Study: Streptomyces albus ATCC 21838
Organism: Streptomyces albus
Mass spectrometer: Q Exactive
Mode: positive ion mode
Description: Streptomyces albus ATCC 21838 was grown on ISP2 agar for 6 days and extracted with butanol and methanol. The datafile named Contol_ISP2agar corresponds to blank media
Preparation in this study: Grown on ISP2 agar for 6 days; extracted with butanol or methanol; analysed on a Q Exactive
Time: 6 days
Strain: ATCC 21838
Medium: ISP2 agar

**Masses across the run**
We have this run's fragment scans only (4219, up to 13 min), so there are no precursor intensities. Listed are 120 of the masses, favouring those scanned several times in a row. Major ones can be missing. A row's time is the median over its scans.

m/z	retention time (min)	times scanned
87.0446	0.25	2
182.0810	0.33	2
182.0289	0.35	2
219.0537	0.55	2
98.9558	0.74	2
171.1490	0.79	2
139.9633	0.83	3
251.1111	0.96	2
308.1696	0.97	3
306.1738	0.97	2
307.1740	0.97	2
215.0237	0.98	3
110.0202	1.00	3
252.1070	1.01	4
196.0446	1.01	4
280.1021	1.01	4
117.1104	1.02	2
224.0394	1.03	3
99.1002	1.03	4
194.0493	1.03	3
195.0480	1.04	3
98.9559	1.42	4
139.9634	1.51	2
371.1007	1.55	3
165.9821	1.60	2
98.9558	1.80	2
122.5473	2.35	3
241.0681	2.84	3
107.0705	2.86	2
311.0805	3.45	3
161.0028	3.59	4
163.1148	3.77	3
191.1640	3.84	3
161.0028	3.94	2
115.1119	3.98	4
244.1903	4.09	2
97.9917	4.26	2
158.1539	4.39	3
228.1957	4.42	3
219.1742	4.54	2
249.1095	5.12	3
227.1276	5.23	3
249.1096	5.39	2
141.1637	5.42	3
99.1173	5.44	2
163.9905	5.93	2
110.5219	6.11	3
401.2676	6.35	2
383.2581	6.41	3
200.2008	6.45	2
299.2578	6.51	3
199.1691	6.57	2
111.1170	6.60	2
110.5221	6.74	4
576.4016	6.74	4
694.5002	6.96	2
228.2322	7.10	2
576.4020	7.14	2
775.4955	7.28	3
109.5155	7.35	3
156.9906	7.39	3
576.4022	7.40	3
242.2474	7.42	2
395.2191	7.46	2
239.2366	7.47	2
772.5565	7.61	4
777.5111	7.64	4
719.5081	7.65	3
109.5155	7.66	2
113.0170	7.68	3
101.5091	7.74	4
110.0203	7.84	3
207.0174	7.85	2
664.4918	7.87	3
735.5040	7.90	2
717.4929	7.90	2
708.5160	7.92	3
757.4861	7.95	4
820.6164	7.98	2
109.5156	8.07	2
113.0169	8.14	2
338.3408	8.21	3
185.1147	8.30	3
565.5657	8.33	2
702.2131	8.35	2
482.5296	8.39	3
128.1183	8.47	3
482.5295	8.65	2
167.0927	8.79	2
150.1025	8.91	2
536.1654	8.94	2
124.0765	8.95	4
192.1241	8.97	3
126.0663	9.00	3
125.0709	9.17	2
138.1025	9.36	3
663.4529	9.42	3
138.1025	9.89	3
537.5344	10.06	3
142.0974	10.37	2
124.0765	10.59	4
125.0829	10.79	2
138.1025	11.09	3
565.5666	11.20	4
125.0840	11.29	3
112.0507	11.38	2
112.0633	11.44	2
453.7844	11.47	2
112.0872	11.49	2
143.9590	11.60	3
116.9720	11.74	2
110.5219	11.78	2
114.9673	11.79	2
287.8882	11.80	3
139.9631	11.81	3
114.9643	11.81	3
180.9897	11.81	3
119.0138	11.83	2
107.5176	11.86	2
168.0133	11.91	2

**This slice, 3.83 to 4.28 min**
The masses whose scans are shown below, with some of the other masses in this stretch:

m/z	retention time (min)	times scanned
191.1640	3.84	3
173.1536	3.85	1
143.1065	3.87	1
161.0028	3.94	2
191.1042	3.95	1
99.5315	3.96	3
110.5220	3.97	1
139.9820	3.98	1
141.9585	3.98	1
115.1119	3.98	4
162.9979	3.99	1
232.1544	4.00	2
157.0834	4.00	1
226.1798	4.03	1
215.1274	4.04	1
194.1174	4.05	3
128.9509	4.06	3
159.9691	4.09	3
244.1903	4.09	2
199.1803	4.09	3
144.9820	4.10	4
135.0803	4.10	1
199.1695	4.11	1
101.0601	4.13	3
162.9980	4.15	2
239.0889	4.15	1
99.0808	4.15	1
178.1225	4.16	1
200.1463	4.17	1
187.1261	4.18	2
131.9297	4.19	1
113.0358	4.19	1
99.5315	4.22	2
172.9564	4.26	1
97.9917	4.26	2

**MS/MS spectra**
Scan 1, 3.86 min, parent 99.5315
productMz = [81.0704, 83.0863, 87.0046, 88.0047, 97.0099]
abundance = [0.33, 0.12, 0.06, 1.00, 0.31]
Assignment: No confident match or formula.

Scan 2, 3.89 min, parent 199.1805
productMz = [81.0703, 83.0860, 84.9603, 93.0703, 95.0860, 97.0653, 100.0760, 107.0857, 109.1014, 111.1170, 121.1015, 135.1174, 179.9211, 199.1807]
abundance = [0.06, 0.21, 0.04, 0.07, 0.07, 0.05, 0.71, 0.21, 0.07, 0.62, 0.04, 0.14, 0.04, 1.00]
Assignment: Tentative composition C11H23N2O+. This ion alone may not settle the call.
Peak formulas, by exact mass: 199.1807 precursor; 135.1174 C10H15+; 121.1015 C9H13+; 111.1170 C8H15+ loss of C3H8N2O; 109.1014 C8H13+ loss of C3H10N2O; 107.0857 C8H11+; 100.0760 C5H10NO+ loss of C6H13N; 97.0653 C6H9O+ loss of C5H14N2; 95.0860 C7H11+ loss of C4H12N2O; 93.0703 C7H9+; 83.0860 C6H11+ loss of C5H12N2O; 81.0703 C6H9+ loss of C5H14N2O

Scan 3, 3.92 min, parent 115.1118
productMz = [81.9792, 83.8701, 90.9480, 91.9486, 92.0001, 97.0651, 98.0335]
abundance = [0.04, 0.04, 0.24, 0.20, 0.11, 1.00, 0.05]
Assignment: Tentative composition C7H15O+. A better scan would help confirm this. Much of the strong signal is not assigned to this ion.

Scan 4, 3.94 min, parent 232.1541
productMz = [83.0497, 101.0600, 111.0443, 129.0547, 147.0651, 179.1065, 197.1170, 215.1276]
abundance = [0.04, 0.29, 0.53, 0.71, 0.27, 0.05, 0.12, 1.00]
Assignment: Ion formula C11H22NO4+; adduct and structure open.
Peak formulas, by exact mass: 215.1276 C11H19O4+ loss of NH3; 197.1170 C11H17O3+ loss of H2O + NH3; 179.1065 C11H15O2+ loss of 2 H2O + NH3; 147.0651 C6H11O4+ loss of C5H11N; 129.0547 C6H9O3+ loss of C5H13NO; 111.0443 C6H7O2+; 101.0600 C5H9O2+ loss of C6H13NO2

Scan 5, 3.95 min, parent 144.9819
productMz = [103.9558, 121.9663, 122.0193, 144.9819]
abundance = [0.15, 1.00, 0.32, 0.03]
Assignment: Likely inorganic or metal-containing ion.

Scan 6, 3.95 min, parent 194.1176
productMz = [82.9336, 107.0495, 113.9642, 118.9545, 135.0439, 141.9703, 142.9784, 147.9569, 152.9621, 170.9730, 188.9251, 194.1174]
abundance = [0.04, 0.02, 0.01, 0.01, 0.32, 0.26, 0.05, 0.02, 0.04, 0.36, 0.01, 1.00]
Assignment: Tentative composition C11H16NO2+. A better scan would help confirm this.

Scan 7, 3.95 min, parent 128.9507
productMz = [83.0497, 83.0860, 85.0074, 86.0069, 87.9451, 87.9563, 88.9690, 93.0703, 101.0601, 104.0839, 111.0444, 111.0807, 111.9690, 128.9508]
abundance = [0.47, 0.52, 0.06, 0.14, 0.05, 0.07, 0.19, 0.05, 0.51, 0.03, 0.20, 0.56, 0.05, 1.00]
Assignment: Unknown.

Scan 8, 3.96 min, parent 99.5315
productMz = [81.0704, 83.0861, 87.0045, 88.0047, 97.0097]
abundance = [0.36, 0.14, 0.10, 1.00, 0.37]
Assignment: No annotation.

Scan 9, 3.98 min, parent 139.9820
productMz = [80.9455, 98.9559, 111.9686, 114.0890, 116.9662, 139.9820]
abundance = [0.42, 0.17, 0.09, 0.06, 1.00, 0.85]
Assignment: Likely inorganic or metal-containing ion.

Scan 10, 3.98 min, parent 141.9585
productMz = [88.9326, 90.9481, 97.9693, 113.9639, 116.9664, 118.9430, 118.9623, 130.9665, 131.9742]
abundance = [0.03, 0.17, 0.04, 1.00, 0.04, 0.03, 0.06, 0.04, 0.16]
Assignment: Likely inorganic or metal-containing ion.

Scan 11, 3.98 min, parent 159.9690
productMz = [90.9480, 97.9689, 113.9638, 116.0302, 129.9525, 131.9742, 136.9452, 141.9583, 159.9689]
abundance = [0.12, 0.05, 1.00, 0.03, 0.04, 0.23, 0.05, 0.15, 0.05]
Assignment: Likely inorganic or metal-containing ion.

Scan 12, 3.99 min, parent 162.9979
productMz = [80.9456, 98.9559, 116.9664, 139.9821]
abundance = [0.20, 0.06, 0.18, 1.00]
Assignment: Likely inorganic or metal-containing ion.

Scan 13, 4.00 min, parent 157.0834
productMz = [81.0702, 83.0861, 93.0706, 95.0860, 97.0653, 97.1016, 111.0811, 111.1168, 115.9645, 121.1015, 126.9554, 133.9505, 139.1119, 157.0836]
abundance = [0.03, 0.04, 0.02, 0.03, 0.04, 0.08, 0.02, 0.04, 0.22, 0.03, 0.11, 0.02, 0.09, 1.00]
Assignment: No confident match or formula.

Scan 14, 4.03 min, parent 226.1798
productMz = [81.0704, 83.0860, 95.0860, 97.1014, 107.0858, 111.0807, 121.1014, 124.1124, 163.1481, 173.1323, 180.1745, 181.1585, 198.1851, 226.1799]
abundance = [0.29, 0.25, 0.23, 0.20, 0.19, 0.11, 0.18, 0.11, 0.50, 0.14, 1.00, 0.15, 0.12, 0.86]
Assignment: Level 3: related to the [M+H-H2O]+ ion of Brassylic acid, O=C(O)CCCCCCCCCCCC(=O)O, with +HN -O (-0.9840 Da). Ion formula C13H24NO2+. The formula is firmer than the structure.
Peak formulas, by exact mass: 226.1799 precursor; 181.1585 C12H21O+ loss of CH3NO; 180.1745 C12H22N+ loss of CH2O2; 173.1323 C13H17+ loss of 2 H2O + NH3; 163.1481 C12H19+ loss of CH5NO2; 124.1124 C8H14N+ loss of C5H10O2; 121.1014 C9H13+ loss of C4H11NO2; 111.0807 C7H11O+ loss of C6H13NO; 107.0858 C8H11+ loss of C5H13NO2; 97.1014 C7H13+ loss of C6H11NO2; 95.0860 C7H11+ loss of C6H13NO2; 83.0860 C6H11+ loss of C7H13NO2; 81.0704 C6H9+ loss of C7H15NO2

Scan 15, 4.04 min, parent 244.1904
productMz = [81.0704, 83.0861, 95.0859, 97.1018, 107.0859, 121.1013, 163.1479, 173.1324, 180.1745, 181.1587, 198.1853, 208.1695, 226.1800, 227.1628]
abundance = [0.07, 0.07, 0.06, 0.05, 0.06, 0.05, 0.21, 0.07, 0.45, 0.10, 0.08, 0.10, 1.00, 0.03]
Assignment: Ion C13H26NO3+, likely [M+H]+ of C13H25NO3; structure open. Likely class: Fatty Acyls.
Peak formulas, by exact mass: 226.1800 C13H24NO2+ loss of H2O; 208.1695 C13H22NO+ loss of 2 H2O; 198.1853 C12H24NO+ loss of CH2O2; 181.1587 C12H21O+ loss of CH5NO2; 180.1745 C12H22N+ loss of CH2O2 + H2O; 173.1324 C13H17+; 163.1479 C12H19+; 121.1013 C9H13+; 107.0859 C8H11+; 97.1018 C7H13+ loss of C6H13NO3; 95.0859 C7H11+ loss of C6H15NO3; 83.0861 C6H11+ loss of C7H15NO3; 81.0704 C6H9+ loss of C7H17NO3
Possible structures for C13H25NO3 [M+H]+ (probability): 13-amino-13-oxotridecanoic acid, NC(=O)CCCCCCCCCCCC(=O)O (in silico), p=0.21; none of these, p=0.79

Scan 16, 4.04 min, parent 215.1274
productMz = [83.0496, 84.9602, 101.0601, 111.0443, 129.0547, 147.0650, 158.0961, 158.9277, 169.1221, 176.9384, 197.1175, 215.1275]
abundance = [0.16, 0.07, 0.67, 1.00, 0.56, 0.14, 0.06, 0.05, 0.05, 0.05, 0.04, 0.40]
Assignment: Ion formula C11H19O4+; adduct and structure open.
Peak formulas, by exact mass: 215.1275 precursor; 197.1175 C11H17O3+ loss of H2O; 169.1221 C10H17O2+ loss of CH2O2; 147.0650 C6H11O4+ loss of C5H8; 129.0547 C6H9O3+ loss of C5H10O; 111.0443 C6H7O2+ loss of C5H12O2; 101.0601 C5H9O2+ loss of C6H10O2; 83.0496 C5H7O+ loss of C6H12O3

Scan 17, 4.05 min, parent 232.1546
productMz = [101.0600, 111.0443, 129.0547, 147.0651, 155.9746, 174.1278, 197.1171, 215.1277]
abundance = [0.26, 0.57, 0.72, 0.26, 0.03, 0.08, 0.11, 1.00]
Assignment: Ion formula C11H22NO4+; adduct and structure open.
Peak formulas, by exact mass: 215.1277 C11H19O4+ loss of NH3; 197.1171 C11H17O3+ loss of H2O + NH3; 147.0651 C6H11O4+ loss of C5H11N; 129.0547 C6H9O3+ loss of C5H13NO; 111.0443 C6H7O2+; 101.0600 C5H9O2+ loss of C6H13NO2

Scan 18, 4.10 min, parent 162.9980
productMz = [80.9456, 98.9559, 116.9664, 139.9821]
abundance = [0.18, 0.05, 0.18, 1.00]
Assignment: Likely inorganic or metal-containing ion.

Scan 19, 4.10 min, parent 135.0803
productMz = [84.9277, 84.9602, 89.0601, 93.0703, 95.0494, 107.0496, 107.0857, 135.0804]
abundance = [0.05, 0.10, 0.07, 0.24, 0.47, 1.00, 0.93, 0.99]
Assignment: Ion formula C9H11O+; adduct and structure open. Likely class: Phenol ethers.
Peak formulas, by exact mass: 135.0804 precursor; 107.0857 C8H11+ loss of CO; 107.0496 C7H7O+ loss of C2H4; 95.0494 C6H7O+ loss of C3H4; 93.0703 C7H9+ loss of C2H2O

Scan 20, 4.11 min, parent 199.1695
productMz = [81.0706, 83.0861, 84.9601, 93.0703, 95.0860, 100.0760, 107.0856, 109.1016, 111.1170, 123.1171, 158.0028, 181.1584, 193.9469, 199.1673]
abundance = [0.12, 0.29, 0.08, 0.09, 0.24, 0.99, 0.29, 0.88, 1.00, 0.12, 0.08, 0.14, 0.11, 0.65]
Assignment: Neutral losses: H2O to 181.1584. Low-mass fragments fit 123.1171 C9H15+, 111.1170 C8H15+, 109.1016 C8H13+, 95.0860 C7H11+, 83.0861 C6H11+, 81.0706 C6H9+.

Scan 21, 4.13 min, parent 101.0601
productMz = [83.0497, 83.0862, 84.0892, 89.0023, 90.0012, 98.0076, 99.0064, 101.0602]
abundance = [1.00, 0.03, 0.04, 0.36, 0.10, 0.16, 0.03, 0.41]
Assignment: Ion C5H9O2+, likely [M+H]+ of C5H8O2; structure open.
Peak formulas, by exact mass: 101.0602 precursor; 83.0497 C5H7O+ loss of H2O
Possible structures for C5H8O2 [M+H]+ (probability): Glutaraldehyde, O=CCCCC=O, p=0.14; 3,3-Dimethylacrylic acid, CC(C)=CC(=O)O, p=0.03; none of these, p=0.83

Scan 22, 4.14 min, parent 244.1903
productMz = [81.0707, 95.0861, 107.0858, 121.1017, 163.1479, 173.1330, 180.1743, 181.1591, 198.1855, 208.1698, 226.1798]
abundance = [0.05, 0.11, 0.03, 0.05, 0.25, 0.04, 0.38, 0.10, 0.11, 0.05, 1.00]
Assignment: Ion C13H26NO3+, likely [M+H]+ of C13H25NO3; structure open. Likely class: Fatty Acyls.
Peak formulas, by exact mass: 226.1798 C13H24NO2+ loss of H2O; 208.1698 C13H22NO+ loss of 2 H2O; 198.1855 C12H24NO+ loss of CH2O2; 181.1591 C12H21O+ loss of CH5NO2; 180.1743 C12H22N+ loss of CH2O2 + H2O; 173.1330 C13H17+; 163.1479 C12H19+; 121.1017 C9H13+; 95.0861 C7H11+ loss of C6H15NO3; 81.0707 C6H9+ loss of C7H17NO3
Possible structures for C13H25NO3 [M+H]+ (probability): 13-amino-13-oxotridecanoic acid, NC(=O)CCCCCCCCCCCC(=O)O (in silico), p=0.21; none of these, p=0.79

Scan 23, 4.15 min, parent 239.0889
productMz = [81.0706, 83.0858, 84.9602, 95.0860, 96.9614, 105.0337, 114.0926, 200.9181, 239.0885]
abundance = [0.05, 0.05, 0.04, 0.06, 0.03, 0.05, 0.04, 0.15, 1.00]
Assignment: Low-mass fragments fit 95.0860 C7H11+, 83.0858 C6H11+, 81.0706 C6H9+.

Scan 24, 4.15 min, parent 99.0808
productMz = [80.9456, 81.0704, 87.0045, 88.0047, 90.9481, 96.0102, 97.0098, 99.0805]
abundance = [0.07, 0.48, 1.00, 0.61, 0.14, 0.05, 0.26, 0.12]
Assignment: Tentative composition C6H11O+. Possibly formed in the source. Much of the strong signal is not assigned to this ion.

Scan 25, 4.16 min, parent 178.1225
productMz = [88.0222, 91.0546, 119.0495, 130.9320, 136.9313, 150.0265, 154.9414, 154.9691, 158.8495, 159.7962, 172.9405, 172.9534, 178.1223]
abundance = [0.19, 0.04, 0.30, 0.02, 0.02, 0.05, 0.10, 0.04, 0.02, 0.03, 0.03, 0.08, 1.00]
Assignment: Tentative composition C11H16NO+.

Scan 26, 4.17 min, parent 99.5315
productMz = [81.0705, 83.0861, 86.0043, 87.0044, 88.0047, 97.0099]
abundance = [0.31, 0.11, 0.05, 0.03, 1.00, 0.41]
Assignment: Unknown.

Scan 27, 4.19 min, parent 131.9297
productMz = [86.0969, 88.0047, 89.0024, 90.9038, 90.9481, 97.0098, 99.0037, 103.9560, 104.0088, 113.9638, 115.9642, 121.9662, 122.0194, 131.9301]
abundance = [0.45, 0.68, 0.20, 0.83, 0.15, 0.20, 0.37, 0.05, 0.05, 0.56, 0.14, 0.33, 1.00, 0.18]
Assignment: Reads as iron adduct ion (FeC2H3NCl+).

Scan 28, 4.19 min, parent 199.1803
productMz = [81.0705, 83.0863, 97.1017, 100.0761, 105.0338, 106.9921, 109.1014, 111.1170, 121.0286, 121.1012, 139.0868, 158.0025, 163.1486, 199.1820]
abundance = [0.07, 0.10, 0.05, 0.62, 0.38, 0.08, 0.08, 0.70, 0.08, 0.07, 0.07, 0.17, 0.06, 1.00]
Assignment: Tentative composition C11H23N2O+. This ion alone may not settle the call.
Peak formulas, by exact mass: 199.1820 precursor; 121.1012 C9H13+; 111.1170 C8H15+ loss of C3H8N2O; 109.1014 C8H13+ loss of C3H10N2O; 100.0761 C5H10NO+ loss of C6H13N; 97.1017 C7H13+ loss of C4H10N2O; 83.0863 C6H11+ loss of C5H12N2O; 81.0705 C6H9+ loss of C5H14N2O

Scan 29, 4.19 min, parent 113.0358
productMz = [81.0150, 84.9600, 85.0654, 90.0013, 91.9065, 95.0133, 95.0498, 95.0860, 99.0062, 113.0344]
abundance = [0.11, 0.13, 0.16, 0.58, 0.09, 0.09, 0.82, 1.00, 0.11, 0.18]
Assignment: No annotation.

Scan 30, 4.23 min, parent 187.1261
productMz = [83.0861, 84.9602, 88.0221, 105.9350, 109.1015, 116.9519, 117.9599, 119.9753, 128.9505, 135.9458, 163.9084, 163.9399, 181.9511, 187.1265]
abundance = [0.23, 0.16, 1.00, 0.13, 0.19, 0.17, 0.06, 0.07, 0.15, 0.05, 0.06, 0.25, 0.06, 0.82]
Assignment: [M+H]+ of C9H18N2S; best candidate, uncertain: 3-cyclohexyl-1,1-dimethylthiourea, CN(C)C(=S)NC1CCCCC1.
Peak formulas, by exact mass: 187.1265 precursor; 109.1015 C8H13+ loss of CH6N2S; 88.0221 C3H6NS+ loss of C6H13N; 83.0861 C6H11+ loss of C3H8N2S
Possible structures for C9H18N2S [M+H]+ (probability): 3-cyclohexyl-1,1-dimethylthiourea, CN(C)C(=S)NC1CCCCC1, p=0.66; none of these, p=0.34

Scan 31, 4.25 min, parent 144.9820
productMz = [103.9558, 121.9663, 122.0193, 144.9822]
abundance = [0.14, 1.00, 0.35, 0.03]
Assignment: Likely inorganic or metal-containing ion.

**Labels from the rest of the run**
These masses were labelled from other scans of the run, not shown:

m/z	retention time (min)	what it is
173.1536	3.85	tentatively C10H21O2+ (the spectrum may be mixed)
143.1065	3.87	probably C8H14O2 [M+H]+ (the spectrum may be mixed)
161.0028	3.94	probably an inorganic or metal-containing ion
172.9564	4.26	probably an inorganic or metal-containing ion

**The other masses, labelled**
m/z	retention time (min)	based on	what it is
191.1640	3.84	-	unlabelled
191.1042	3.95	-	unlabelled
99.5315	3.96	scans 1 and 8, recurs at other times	unlabelled (perhaps background, or a peak's tail)
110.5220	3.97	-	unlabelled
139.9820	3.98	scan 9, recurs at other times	probably an inorganic or metal-containing ion (perhaps background, or a peak's tail)
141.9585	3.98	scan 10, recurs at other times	probably an inorganic or metal-containing ion (perhaps background, or a peak's tail)
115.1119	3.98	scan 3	tentatively C7H15O+ (the spectrum may be mixed)
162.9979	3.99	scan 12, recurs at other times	probably an inorganic or metal-containing ion (perhaps background, or a peak's tail)
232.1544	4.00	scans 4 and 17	C11H22NO4+
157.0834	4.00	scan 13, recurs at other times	unlabelled (perhaps background, or a peak's tail)
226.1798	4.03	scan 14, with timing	probably [M+H-H2O]+ of the molecule that gives 244.1903 (C13H25NO3)
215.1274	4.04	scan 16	C11H19O4+
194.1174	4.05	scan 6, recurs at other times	tentatively C11H16NO2+ (perhaps background, or a peak's tail)
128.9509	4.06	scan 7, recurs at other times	unlabelled (perhaps background, or a peak's tail)
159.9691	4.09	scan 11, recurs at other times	probably an inorganic or metal-containing ion (perhaps background, or a peak's tail)
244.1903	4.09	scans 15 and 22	probably C13H25NO3 [M+H]+
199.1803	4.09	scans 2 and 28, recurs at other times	tentatively C11H23N2O+ (perhaps background, or a peak's tail)
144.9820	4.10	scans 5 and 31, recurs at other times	probably an inorganic or metal-containing ion (perhaps background, or a peak's tail)
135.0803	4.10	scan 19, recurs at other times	C9H11O+ (perhaps background, or a peak's tail)
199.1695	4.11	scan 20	unlabelled
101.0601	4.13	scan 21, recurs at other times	probably C5H8O2 [M+H]+ (perhaps background, or a peak's tail)
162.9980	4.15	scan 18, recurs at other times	probably an inorganic or metal-containing ion (perhaps background, or a peak's tail)
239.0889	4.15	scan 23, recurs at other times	unlabelled (perhaps background, or a peak's tail)
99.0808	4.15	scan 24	tentatively C6H11O+ (the spectrum may be mixed)
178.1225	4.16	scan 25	tentatively C11H16NO+
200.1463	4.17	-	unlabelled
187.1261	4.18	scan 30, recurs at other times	tentatively 3-cyclohexyl-1,1-dimethylthiourea, C9H18N2S [M+H]+ (perhaps background, or a peak's tail)
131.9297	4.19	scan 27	probably an iron adduct ion
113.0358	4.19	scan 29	unlabelled
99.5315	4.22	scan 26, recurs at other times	unlabelled (perhaps background, or a peak's tail)
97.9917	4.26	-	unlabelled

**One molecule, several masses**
- At 4.09 min, 2 masses probably come from one molecule, C13H25NO3: 244.1903 [M+H]+ and 226.1798 [M+H-H2O]+.